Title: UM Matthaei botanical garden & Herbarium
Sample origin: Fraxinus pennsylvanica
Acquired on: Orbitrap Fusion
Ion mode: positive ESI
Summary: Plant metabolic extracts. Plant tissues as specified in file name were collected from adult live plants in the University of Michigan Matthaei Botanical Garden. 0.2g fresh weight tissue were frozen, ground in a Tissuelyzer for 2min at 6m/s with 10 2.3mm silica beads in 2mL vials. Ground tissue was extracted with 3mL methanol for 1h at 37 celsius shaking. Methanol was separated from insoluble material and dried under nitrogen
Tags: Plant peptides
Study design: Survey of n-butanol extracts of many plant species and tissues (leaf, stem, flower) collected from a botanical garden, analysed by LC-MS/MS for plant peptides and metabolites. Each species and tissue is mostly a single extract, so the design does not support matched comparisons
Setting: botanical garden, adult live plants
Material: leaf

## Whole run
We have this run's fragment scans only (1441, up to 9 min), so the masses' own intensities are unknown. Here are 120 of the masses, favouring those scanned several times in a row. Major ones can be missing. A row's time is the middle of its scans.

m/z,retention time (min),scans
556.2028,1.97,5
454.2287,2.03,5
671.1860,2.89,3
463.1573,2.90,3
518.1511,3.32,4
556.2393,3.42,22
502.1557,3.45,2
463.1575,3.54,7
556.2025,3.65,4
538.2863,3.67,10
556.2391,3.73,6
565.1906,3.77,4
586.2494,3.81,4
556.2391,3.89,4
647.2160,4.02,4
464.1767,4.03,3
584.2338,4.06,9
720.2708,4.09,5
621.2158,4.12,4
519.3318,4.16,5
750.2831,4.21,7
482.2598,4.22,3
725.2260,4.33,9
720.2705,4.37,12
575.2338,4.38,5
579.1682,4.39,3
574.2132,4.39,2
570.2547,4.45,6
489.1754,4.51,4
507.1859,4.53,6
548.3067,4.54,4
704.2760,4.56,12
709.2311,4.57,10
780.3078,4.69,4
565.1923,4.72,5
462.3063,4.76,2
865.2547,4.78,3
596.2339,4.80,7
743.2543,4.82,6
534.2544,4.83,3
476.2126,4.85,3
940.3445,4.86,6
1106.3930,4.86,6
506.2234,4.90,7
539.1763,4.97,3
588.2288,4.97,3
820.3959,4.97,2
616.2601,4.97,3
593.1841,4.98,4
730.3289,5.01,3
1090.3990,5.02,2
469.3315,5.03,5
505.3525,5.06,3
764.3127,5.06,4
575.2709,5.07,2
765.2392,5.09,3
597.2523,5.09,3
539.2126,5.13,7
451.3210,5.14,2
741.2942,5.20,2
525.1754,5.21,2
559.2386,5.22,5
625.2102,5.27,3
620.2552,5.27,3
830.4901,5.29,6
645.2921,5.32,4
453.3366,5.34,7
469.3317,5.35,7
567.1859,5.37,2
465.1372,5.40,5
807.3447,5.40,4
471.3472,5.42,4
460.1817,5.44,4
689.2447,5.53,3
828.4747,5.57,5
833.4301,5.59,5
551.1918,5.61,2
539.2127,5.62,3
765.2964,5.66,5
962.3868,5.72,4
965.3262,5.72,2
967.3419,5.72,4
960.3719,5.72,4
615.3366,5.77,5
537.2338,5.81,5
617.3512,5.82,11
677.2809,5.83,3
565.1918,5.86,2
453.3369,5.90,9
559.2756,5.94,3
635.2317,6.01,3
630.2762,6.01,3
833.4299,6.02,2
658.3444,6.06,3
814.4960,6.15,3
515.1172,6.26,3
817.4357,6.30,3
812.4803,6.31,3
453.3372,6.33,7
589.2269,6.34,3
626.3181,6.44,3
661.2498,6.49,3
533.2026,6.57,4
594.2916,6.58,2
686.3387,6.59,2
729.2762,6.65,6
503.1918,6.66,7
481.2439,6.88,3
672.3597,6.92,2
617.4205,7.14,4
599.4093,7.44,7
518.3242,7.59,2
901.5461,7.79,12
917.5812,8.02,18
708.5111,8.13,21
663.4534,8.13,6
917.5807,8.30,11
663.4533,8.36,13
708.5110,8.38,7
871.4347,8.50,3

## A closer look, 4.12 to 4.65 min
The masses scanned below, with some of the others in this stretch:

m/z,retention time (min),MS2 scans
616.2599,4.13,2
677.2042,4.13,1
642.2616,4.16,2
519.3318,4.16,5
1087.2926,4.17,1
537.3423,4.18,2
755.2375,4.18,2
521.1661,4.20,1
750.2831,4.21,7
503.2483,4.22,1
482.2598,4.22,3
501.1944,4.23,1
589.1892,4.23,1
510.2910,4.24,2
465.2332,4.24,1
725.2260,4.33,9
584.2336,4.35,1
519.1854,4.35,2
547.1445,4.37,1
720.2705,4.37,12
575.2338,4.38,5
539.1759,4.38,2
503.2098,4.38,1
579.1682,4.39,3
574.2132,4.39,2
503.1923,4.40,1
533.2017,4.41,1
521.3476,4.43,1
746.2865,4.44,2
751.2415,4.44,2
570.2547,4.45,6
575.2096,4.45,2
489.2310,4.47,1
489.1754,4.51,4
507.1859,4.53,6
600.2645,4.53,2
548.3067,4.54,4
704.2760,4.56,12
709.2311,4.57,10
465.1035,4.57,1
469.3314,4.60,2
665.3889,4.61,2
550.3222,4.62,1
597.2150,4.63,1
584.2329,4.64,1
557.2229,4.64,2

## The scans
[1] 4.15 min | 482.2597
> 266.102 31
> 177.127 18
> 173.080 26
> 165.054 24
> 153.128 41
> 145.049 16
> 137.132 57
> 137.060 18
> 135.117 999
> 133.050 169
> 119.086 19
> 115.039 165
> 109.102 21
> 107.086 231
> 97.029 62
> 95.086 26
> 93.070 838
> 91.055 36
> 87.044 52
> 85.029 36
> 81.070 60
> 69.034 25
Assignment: Likely formula C21H36O11 ([M+NH4]+, ion C21H40NO11+). Confidence 0.99.
Peak assignments:
- 153.128: C10H17O+
- 137.132: C10H17+
- 135.117: C10H15+
- 133.050: C5H9O4+
- 115.039: C5H7O3+
- 107.086: C8H11+
- 97.029: C5H5O2+
- 93.070: C7H9+
- 87.044: C4H7O2+
- 81.070: C6H9+

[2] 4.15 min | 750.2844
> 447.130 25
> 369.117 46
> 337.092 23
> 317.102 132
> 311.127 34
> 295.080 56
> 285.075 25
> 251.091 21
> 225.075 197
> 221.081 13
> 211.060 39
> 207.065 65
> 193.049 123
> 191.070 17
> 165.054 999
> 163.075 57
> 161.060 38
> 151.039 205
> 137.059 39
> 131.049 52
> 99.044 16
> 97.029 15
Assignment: Likely formula C32H44O19 ([M+NH4]+, ion C32H48NO19+). Confidence 0.97. Likely class: Prenol lipids.
Peak assignments:
- 369.117: C17H21O9+
- 317.102: C17H17O6+
- 295.080: C14H15O7+
- 225.075: C11H13O5+
- 207.065: C11H11O4+
- 193.049: C10H9O4+
- 165.054: C9H9O3+
- 163.075: C10H11O2+
- 151.039: C8H7O3+
- 131.049: C9H7O+

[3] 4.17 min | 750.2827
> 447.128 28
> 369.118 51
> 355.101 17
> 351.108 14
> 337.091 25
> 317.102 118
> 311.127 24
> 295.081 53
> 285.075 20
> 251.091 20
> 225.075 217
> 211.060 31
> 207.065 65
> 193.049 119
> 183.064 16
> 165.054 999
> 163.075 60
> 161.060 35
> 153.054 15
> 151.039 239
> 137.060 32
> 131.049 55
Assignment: Likely formula C32H44O19 ([M+NH4]+, ion C32H48NO19+). Confidence 0.97. Likely class: Prenol lipids.
Peak assignments:
- 369.118: C17H21O9+
- 317.102: C17H17O6+
- 295.081: C14H15O7+
- 225.075: C11H13O5+
- 207.065: C11H11O4+
- 193.049: C10H9O4+
- 165.054: C9H9O3+
- 163.075: C10H11O2+
- 151.039: C8H7O3+
- 131.049: C9H7O+

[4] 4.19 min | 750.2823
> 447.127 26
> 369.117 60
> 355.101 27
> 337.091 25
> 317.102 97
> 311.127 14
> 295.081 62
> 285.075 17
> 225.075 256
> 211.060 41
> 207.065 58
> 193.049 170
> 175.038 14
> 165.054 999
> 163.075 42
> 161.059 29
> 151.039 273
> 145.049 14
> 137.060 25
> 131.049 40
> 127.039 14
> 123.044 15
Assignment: Likely formula C32H44O19 ([M+NH4]+, ion C32H48NO19+). Confidence 0.98.
Peak assignments:
- 369.117: C17H21O9+
- 317.102: C17H17O6+
- 295.081: C14H15O7+
- 225.075: C11H13O5+
- 211.060: C10H11O5+
- 207.065: C11H11O4+
- 193.049: C10H9O4+
- 165.054: C9H9O3+
- 163.075: C10H11O2+
- 151.039: C8H7O3+

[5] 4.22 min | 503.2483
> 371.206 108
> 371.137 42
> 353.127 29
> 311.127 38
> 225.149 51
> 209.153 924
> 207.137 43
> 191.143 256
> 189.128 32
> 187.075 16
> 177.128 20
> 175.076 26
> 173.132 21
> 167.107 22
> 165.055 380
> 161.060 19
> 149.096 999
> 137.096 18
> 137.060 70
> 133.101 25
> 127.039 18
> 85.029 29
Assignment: Likely formula C24H38O11 ([M+H]+, ion C24H39O11+). Confidence 0.86. Likely class: Fatty Acyls.
Peak assignments:
- 371.206: C19H31O7+
- 225.149: C13H21O3+
- 209.153: C13H21O2+
- 207.137: C13H19O2+
- 191.143: C13H19O+
- 165.055: C9H9O3+
- 149.096: C10H13O+
- 137.060: C8H9O2+

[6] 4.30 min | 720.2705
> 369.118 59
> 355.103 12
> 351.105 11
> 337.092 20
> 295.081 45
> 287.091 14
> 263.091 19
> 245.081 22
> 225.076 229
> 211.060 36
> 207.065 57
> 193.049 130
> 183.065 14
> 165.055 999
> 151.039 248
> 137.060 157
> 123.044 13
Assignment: [M+NH4]+, C31H42O18, C1(O)C(O)C(COC(=O)CC2C(C(=O)OC)=COC(OC3OC(CO)C(O)C(O)C3O)C2=CC)OC(OCCc2ccc(O)c(O)c2)C1O, Neonuezhenide [level 2] Regioisomers cannot be ruled out by MS2.
Peak assignments:
- 369.118: C17H21O9+
- 355.103: C16H19O9+
- 263.091: C14H15O5+
- 245.081: C14H13O4+
- 225.076: C11H13O5+
- 211.060: C10H11O5+
- 207.065: C11H11O4+
- 193.049: C10H9O4+
- 165.055: C9H9O3+
- 151.039: C8H7O3+

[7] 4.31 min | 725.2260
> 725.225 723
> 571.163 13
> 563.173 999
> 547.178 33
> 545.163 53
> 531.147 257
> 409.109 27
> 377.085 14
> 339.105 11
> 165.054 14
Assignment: Comes out with scan 6, and together they fit one molecule, C31H42O18, as [M+NH4]+ there and [M+Na]+ here. The ion is then C31H42NaO18+.
Peak assignments:
- 725.225: precursor
- 563.173: C25H32NaO13+
- 545.163: C25H30NaO12+
- 531.147: C24H28NaO12+
Possible structures for C31H42O18 [M+Na]+ (probability):
- 0.15 Neonuezhenide, CC=C1C(OC2OC(CO)C(O)C(O)C2O)OC=C(C(=O)OC)C1CC(=O)OCC1OC(OCCc2ccc(O)c(O)c2)C(O)C(O)C1O
- 0.12 CC=C1C(OC2OC(CO)C(O)C(O)C2O)OC=C(C(=O)OC)C1CC(=O)OCCc1ccc(O)c(OC2OC(CO)C(O)C(O)C2O)c1
- 0.10 CC=C1C(OC2OC(CO)C(O)C(O)C2O)OC=C(C(=O)OC)C1CC(=O)OCCc1ccc(OC2OC(CO)C(O)C(O)C2O)c(O)c1
- 0.63 something else

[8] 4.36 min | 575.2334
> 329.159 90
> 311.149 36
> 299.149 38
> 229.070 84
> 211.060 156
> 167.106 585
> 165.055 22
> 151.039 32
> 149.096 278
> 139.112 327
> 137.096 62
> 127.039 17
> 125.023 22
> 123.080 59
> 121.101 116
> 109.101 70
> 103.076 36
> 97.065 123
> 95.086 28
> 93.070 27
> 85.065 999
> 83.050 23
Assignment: Likely formula C26H38O14 ([M+H]+, ion C26H39O14+). Confidence 0.96.
Peak assignments:
- 329.159: C16H25O7+
- 229.070: C10H13O6+
- 211.060: C10H11O5+
- 167.106: C10H15O2+
- 149.096: C10H13O+
- 139.112: C9H15O+
- 137.096: C9H13O+
- 123.080: C8H11O+
- 121.101: C9H13+
- 109.101: C8H13+
- 97.065: C6H9O+
- 85.065: C5H9O+

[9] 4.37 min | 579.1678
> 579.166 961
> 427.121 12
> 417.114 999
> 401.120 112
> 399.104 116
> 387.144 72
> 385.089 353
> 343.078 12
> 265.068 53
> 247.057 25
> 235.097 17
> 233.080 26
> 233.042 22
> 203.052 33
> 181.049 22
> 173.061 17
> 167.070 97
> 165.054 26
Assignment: Likely formula C25H32O14 ([M+Na]+, ion C25H32NaO14+). Confidence 0.99. Likely class: Prenol lipids.
Peak assignments:
- 579.166: precursor
- 417.114: C19H22NaO9+
- 401.120: C19H22NaO8+
- 399.104: C19H20NaO8+
- 387.144: C21H23O7+
- 385.089: C18H18NaO8+
- 265.068: C11H14NaO6+
- 167.070: C9H11O3+
Possible structures for C25H32O14 [M+Na]+ (probability):
- 0.09 CC=C1C(OC2OC(CO)C(O)C(O)C2O)OC=C(C(=O)OC)C1CC(=O)OCC(O)c1ccc(O)c(O)c1
- 0.09 10-Hydroxyoleuropein, COC(=O)C1=COC(OC2OC(CO)C(O)C(O)C2O)C(=CCO)C1CC(=O)OCCc1ccc(O)c(O)c1
- 0.82 something else

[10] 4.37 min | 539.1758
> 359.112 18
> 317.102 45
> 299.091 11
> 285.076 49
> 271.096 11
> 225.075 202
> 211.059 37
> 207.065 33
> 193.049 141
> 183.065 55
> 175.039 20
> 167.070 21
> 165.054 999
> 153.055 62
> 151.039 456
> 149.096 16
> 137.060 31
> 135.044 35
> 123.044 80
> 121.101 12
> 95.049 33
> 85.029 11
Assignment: Ion formula C25H31O13+; adduct and structure open. Confidence 0.98. Likely class: Prenol lipids.
Peak assignments:
- 317.102: C17H17O6+
- 285.076: C16H13O5+
- 225.075: C11H13O5+
- 193.049: C10H9O4+
- 183.065: C9H11O4+
- 165.054: C9H9O3+
- 153.055: C8H9O3+
- 151.039: C8H7O3+
- 123.044: C7H7O2+

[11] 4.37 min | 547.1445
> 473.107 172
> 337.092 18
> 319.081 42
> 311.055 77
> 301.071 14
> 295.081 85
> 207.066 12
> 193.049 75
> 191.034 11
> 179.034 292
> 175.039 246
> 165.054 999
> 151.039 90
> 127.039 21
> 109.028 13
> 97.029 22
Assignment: Ion formula C26H27O13+; adduct and structure open. Confidence 0.96.
Peak assignments:
- 473.107: C23H21O11+
- 319.081: C16H15O7+
- 311.055: C17H11O6+
- 295.081: C14H15O7+
- 193.049: C10H9O4+
- 179.034: C9H7O4+
- 175.039: C10H7O3+
- 165.054: C9H9O3+
- 151.039: C8H7O3+

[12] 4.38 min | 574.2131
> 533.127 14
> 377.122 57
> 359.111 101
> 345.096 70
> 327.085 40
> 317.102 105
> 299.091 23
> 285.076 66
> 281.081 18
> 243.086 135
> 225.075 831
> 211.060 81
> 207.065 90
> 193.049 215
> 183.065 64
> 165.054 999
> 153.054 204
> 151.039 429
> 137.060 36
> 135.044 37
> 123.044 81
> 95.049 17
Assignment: Comes out with scan 9, and the two masses fit one molecule, C25H32O14, as [M+Na]+ there and [M+NH4]+ here. Tentatively CC=C1C(OC2OC(CO)C(O)C(O)C2O)OC=C(C(=O)OC)C1CC(=O)OCC(O)c1ccc(O)c(O)c1 or a related isomer (C25H32O14, [M+NH4]+). Confidence 0.52. Likely class: Prenol lipids.
Peak assignments:
- 377.122: C19H21O8+
- 317.102: C17H17O6+
- 285.076: C16H13O5+
- 243.086: C11H15O6+
- 225.075: C11H13O5+
- 211.060: C10H11O5+
- 207.065: C11H11O4+
- 193.049: C10H9O4+
- 183.065: C9H11O4+
- 165.054: C9H9O3+
- 153.054: C8H9O3+
- 151.039: C8H7O3+
- 123.044: C7H7O2+
Possible structures for C25H32O14 [M+NH4]+ (probability):
- 0.33 CC=C1C(OC2OC(CO)C(O)C(O)C2O)OC=C(C(=O)OC)C1CC(=O)OCC(O)c1ccc(O)c(O)c1
- 0.67 something else

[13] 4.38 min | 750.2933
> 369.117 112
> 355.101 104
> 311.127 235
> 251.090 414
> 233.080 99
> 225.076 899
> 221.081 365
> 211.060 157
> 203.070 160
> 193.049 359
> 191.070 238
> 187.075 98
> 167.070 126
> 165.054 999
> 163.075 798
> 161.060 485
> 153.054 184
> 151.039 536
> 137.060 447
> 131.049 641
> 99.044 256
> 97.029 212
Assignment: Best ion formula, uncertain: C36H48NO16+. This scan alone may not settle the call. Confidence 0.54.
Peak assignments:
- 369.117: C17H21O9+
- 355.101: C16H19O9+
- 311.127: C19H19O4+
- 251.090: C13H15O5+
- 233.080: C13H13O4+
- 225.076: C11H13O5+
- 221.081: C12H13O4+
- 211.060: C10H11O5+
- 203.070: C12H11O3+
- 193.049: C10H9O4+
- 191.070: C11H11O3+
- 187.075: C12H11O2+
- 167.070: C9H11O3+
- 165.054: C9H9O3+
- 163.075: C10H11O2+
- 161.060: C10H9O2+
- 153.054: C8H9O3+
- 151.039: C8H7O3+
- 137.060: C8H9O2+
- 131.049: C9H7O+
- 99.044: C5H7O2+
- 97.029: C5H5O2+

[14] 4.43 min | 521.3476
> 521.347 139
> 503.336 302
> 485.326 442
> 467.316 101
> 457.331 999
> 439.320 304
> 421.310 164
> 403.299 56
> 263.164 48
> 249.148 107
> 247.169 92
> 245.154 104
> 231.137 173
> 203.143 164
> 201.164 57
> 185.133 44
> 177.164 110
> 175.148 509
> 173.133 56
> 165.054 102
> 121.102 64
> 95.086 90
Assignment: Likely formula C30H48O7 ([M+H]+, ion C30H49O7+). Confidence 0.91.
Peak assignments:
- 521.347: precursor
- 503.336: C30H47O6+
- 485.326: C30H45O5+
- 467.316: C30H43O4+
- 457.331: C29H45O4+
- 439.320: C29H43O3+
- 421.310: C29H41O2+
- 403.299: C29H39O+
- 263.164: C16H23O3+
- 249.148: C15H21O3+
- 247.169: C16H23O2+
- 245.154: C16H21O2+
- 231.137: C15H19O2+
- 203.143: C14H19O+
- 201.164: C15H21+
- 185.133: C14H17+
- 177.164: C13H21+
- 175.148: C13H19+
- 173.133: C13H17+
- 165.054: C9H9O3+
- 121.102: C9H13+
- 95.086: C7H11+

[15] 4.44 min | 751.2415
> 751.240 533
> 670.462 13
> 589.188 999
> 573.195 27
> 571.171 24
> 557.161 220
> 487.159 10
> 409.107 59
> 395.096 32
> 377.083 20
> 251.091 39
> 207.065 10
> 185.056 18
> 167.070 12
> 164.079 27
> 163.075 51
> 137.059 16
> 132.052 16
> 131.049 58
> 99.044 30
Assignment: Likely formula C33H44O18 ([M+Na]+, ion C33H44NaO18+). Confidence 0.98. Likely class: Saccharolipids.
Peak assignments:
- 751.240: precursor
- 589.188: C27H34NaO13+
- 557.161: C26H30NaO12+
- 409.107: C26H17O5+
- 163.075: C10H11O2+
- 131.049: C9H7O+
Possible structures for C33H44O18 [M+Na]+ (probability):
- 0.37 CC=C1C(OC2OC(CO)C(O)C(O)C2O)OC=C(C(=O)OC)C1CC(=O)OCC1OC(Oc2ccc(C=CCO)cc2OC)C(O)C(O)C1O
- 0.04 CC=C1C(OC2OC(CO)C(O)C(O)C2O)OC=C(C(=O)OC)C1CC(=O)Oc1ccc(CCOC2OC(COC(C)=O)C(O)C(O)C2O)cc1
- 0.59 something else

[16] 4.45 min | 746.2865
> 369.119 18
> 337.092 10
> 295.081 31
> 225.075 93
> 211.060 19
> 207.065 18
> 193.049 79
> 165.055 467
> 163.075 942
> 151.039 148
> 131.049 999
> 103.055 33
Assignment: Appears at about the same time as scan 15, and the two masses fit one molecule, C33H44O18, as [M+Na]+ there and [M+NH4]+ here. Tentatively CC=C1C(OC2OC(CO)C(O)C(O)C2O)OC=C(C(=O)OC)C1CC(=O)OCC1OC(Oc2ccc(C=CCO)cc2OC)C(O)C(O)C1O or a related isomer (C33H44O18, [M+NH4]+). Confidence 0.51. Likely class: Saccharolipids.
Peak assignments:
- 225.075: C11H13O5+
- 193.049: C10H9O4+
- 165.055: C9H9O3+
- 163.075: C10H11O2+
- 151.039: C8H7O3+
- 131.049: C9H7O+

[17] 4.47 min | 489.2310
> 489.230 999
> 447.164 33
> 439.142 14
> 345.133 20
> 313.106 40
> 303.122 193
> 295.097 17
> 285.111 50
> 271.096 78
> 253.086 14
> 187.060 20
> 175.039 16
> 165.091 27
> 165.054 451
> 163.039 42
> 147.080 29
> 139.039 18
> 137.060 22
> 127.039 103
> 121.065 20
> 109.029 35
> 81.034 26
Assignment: Ion formula C21H38NaO11+; adduct and structure open. Another ion of the same compound would help confirm this. Confidence 0.91.
Peak assignments:
- 489.230: precursor
- 187.060: C8H11O5+
- 165.091: C10H13O2+
- 165.054: C9H9O3+
- 163.039: C9H7O3+
- 147.080: C10H11O+
- 139.039: C7H7O3+
- 137.060: C8H9O2+
- 127.039: C6H7O3+
- 121.065: C8H9O+
- 109.029: C6H5O2+
- 81.034: C5H5O+

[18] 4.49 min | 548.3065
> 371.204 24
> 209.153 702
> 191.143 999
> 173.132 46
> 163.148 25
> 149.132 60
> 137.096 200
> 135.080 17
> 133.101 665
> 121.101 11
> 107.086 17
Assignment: Likely formula C26H42O11 ([M+NH4]+, ion C26H46NO11+). Confidence 0.99. Likely class: Fatty Acyls.
Peak assignments:
- 209.153: C13H21O2+
- 191.143: C13H19O+
- 173.132: C13H17+
- 149.132: C11H17+
- 137.096: C9H13O+
- 133.101: C10H13+

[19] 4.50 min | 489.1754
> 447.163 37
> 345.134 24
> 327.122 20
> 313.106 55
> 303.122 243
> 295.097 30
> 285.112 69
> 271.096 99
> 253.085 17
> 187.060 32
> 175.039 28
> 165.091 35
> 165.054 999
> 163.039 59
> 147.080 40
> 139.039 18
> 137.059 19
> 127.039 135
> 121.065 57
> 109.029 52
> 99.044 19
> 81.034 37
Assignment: Likely formula C25H28O10 ([M+H]+, ion C25H29O10+). This scan alone may not settle the call. Confidence 0.80.
Peak assignments:
- 313.106: C18H17O5+
- 303.122: C17H19O5+
- 285.112: C17H17O4+
- 271.096: C16H15O4+
- 165.054: C9H9O3+
- 163.039: C9H7O3+
- 147.080: C10H11O+
- 127.039: C6H7O3+
- 121.065: C8H9O+
- 109.029: C6H5O2+

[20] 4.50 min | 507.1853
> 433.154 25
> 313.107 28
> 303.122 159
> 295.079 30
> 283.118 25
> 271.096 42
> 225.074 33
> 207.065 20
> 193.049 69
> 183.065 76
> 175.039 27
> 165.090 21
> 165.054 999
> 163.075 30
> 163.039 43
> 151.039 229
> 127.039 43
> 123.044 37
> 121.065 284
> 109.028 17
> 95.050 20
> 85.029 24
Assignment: Tentatively Ligstroside, CC=C1C(OC2OC(CO)C(O)C(O)C2O)OC=C(C(=O)OC)C1CC(=O)OCCc1ccc(O)cc1 or a related isomer (C25H32O12, [M+H-H2O]+). Confidence 0.50. Likely class: Prenol lipids.
Peak assignments:
- 303.122: C17H19O5+
- 271.096: C16H15O4+
- 193.049: C10H9O4+
- 183.065: C9H11O4+
- 165.054: C9H9O3+
- 163.039: C9H7O3+
- 151.039: C8H7O3+
- 127.039: C6H7O3+
- 121.065: C8H9O+

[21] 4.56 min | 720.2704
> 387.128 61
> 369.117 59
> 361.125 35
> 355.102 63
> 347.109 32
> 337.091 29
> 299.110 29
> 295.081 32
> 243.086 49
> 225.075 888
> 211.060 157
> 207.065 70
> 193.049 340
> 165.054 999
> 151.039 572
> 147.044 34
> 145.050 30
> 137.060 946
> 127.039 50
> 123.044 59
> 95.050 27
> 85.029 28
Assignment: [M+NH4]+ of C31H42O18. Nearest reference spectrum Neonuezhenide, CC=C1C(OC2OC(CO)C(O)C(O)C2O)OC=C(C(=O)OC)C1CC(=O)OCC1OC(OCCc2ccc(O)c(O)c2)C(O)C(O)C1O; the fit is partial, so an isomer is as likely. (Lipids and lipid-like molecules > Saccharolipids).
Peak assignments:
- 387.128: C17H23O10+
- 369.117: C17H21O9+
- 355.102: C16H19O9+
- 225.075: C11H13O5+
- 211.060: C10H11O5+
- 207.065: C11H11O4+
- 193.049: C10H9O4+
- 165.054: C9H9O3+
- 151.039: C8H7O3+
- 137.060: C8H9O2+
- 123.044: C7H7O2+
- 95.050: C6H7O+

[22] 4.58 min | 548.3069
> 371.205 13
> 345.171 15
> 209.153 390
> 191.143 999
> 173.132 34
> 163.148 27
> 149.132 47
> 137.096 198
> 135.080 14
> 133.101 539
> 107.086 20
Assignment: Ion formula C26H46NO11+; adduct and structure open. Confidence 0.99. Likely class: Fatty Acyls.
Peak assignments:
- 209.153: C13H21O2+
- 191.143: C13H19O+
- 149.132: C11H17+
- 137.096: C9H13O+
- 133.101: C10H13+

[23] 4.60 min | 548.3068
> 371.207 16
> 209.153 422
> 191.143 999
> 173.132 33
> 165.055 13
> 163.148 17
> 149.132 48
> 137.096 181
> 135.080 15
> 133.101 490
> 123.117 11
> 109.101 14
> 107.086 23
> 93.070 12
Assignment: Ion formula C26H46NO11+; adduct and structure open. Confidence 0.99. Likely class: Fatty Acyls.
Peak assignments:
- 209.153: C13H21O2+
- 191.143: C13H19O+
- 149.132: C11H17+
- 137.096: C9H13O+
- 133.101: C10H13+

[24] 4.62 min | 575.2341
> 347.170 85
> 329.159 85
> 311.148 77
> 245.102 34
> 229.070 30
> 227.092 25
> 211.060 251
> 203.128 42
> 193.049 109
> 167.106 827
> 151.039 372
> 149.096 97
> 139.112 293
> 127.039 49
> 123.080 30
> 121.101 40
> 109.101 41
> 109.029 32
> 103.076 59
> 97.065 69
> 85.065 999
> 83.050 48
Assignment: Likely formula C26H38O14 ([M+H]+, ion C26H39O14+). Confidence 0.96.
Peak assignments:
- 347.170: C16H27O8+
- 329.159: C16H25O7+
- 311.148: C16H23O6+
- 211.060: C10H11O5+
- 203.128: C10H19O4+
- 193.049: C10H9O4+
- 167.106: C10H15O2+
- 151.039: C8H7O3+
- 149.096: C10H13O+
- 139.112: C9H15O+
- 127.039: C6H7O3+
- 121.101: C9H13+
- 109.101: C8H13+
- 103.076: C5H11O2+
- 97.065: C6H9O+
- 85.065: C5H9O+
- 83.050: C5H7O+

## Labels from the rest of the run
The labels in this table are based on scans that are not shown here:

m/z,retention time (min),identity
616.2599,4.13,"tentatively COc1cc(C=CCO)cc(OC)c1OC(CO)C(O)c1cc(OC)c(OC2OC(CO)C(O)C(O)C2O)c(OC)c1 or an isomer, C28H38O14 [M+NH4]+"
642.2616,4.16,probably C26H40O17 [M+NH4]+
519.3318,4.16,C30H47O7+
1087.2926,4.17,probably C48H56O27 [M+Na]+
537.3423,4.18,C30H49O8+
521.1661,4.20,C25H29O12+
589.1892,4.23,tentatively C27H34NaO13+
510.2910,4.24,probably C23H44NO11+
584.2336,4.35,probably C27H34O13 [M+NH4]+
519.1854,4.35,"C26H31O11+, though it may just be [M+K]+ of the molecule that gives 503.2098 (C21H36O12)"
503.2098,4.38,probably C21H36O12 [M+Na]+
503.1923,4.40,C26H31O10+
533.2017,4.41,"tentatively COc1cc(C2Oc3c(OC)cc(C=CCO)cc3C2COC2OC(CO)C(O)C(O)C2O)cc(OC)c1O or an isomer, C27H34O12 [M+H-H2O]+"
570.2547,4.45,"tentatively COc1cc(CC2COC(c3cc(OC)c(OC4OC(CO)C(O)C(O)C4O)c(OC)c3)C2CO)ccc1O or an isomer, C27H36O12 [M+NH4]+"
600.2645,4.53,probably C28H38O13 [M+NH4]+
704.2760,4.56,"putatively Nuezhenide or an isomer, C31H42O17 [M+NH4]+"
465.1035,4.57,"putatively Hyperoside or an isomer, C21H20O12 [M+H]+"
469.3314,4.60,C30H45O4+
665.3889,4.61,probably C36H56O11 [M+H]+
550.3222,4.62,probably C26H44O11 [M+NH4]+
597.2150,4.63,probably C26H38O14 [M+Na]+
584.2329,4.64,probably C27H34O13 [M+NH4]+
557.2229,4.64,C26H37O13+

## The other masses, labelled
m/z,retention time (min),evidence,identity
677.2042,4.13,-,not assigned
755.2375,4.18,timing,probably [M+Na]+ of the molecule that gives 750.2831 (C32H44O19)
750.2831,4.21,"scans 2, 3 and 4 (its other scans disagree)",probably C32H44O19 [M+NH4]+
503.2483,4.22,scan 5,probably C24H38O11 [M+H]+
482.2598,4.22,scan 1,probably C21H36O11 [M+NH4]+
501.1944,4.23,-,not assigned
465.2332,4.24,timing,probably [M+H]+ of the molecule that gives 482.2598 (C21H36O11)
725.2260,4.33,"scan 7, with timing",probably [M+Na]+ of the molecule that gives 720.2705 (putatively Neonuezhenide or an isomer)
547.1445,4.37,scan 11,C26H27O13+
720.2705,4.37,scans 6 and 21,"putatively Neonuezhenide or an isomer, C31H42O18 [M+NH4]+"
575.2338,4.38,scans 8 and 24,probably C26H38O14 [M+H]+
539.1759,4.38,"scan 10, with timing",probably [M+H-H2O]+ of the molecule that gives 574.2132 (C25H32O14)
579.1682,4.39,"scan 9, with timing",probably [M+Na]+ of the molecule that gives 574.2132 (C25H32O14)
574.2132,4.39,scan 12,"tentatively CC=C1C(OC2OC(CO)C(O)C(O)C2O)OC=C(C(=O)OC)C1CC(=O)OCC(O)c1ccc(O)c(O)c1 or an isomer, C25H32O14 [M+NH4]+"
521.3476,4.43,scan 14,probably C30H48O7 [M+H]+
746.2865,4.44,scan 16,"tentatively CC=C1C(OC2OC(CO)C(O)C(O)C2O)OC=C(C(=O)OC)C1CC(=O)OCC1OC(Oc2ccc(C=CCO)cc2OC)C(O)C(O)C1O or an isomer, C33H44O18 [M+NH4]+"
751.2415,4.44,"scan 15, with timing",probably [M+Na]+ of the molecule that gives 746.2865 (C33H44O18)
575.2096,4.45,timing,probably [M+Na]+ of the molecule that gives 570.2547 (C27H36O12)
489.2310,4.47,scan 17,probably C21H38NaO11+
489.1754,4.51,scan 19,probably C25H28O10 [M+H]+
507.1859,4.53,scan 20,"tentatively Ligstroside or an isomer, C25H32O12 [M+H-H2O]+"
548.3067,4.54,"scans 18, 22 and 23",probably C26H42O11 [M+NH4]+
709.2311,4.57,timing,probably [M+Na]+ of the molecule that gives 704.2760 (putatively Nuezhenide or an isomer)

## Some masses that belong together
- At 4.21 min, 2 masses probably come from one molecule, C32H44O19: 750.2831 [M+NH4]+ and 755.2375 [M+Na]+.
- At 4.22 min, 2 masses probably come from one molecule, C21H36O11: 482.2598 [M+NH4]+ and 465.2332 [M+H]+.
- At 4.37 min, 2 masses probably come from one molecule, putatively Neonuezhenide or an isomer (C31H42O18): 720.2705 [M+NH4]+ and 725.2260 [M+Na]+.
- At 4.39 min, 3 masses probably come from one molecule, tentatively CC=C1C(OC2OC(CO)C(O)C(O)C2O)OC=C(C(=O)OC)C1CC(=O)OCC(O)c1ccc(O)c(O)c1 or an isomer (C25H32O14): 574.2132 [M+NH4]+, 579.1682 [M+Na]+ and 539.1759 [M+H-H2O]+.
- At 4.44 min, 2 masses probably come from one molecule, tentatively CC=C1C(OC2OC(CO)C(O)C(O)C2O)OC=C(C(=O)OC)C1CC(=O)OCC1OC(Oc2ccc(C=CCO)cc2OC)C(O)C(O)C1O or an isomer (C33H44O18): 746.2865 [M+NH4]+ and 751.2415 [M+Na]+.
- At 4.45 min, 2 masses probably come from one molecule, tentatively COc1cc(CC2COC(c3cc(OC)c(OC4OC(CO)C(O)C(O)C4O)c(OC)c3)C2CO)ccc1O or an isomer (C27H36O12): 570.2547 [M+NH4]+ and 575.2096 [M+Na]+.
- At 4.56 min, 2 masses probably come from one molecule, putatively Nuezhenide or an isomer (C31H42O17): 704.2760 [M+NH4]+ and 709.2311 [M+Na]+.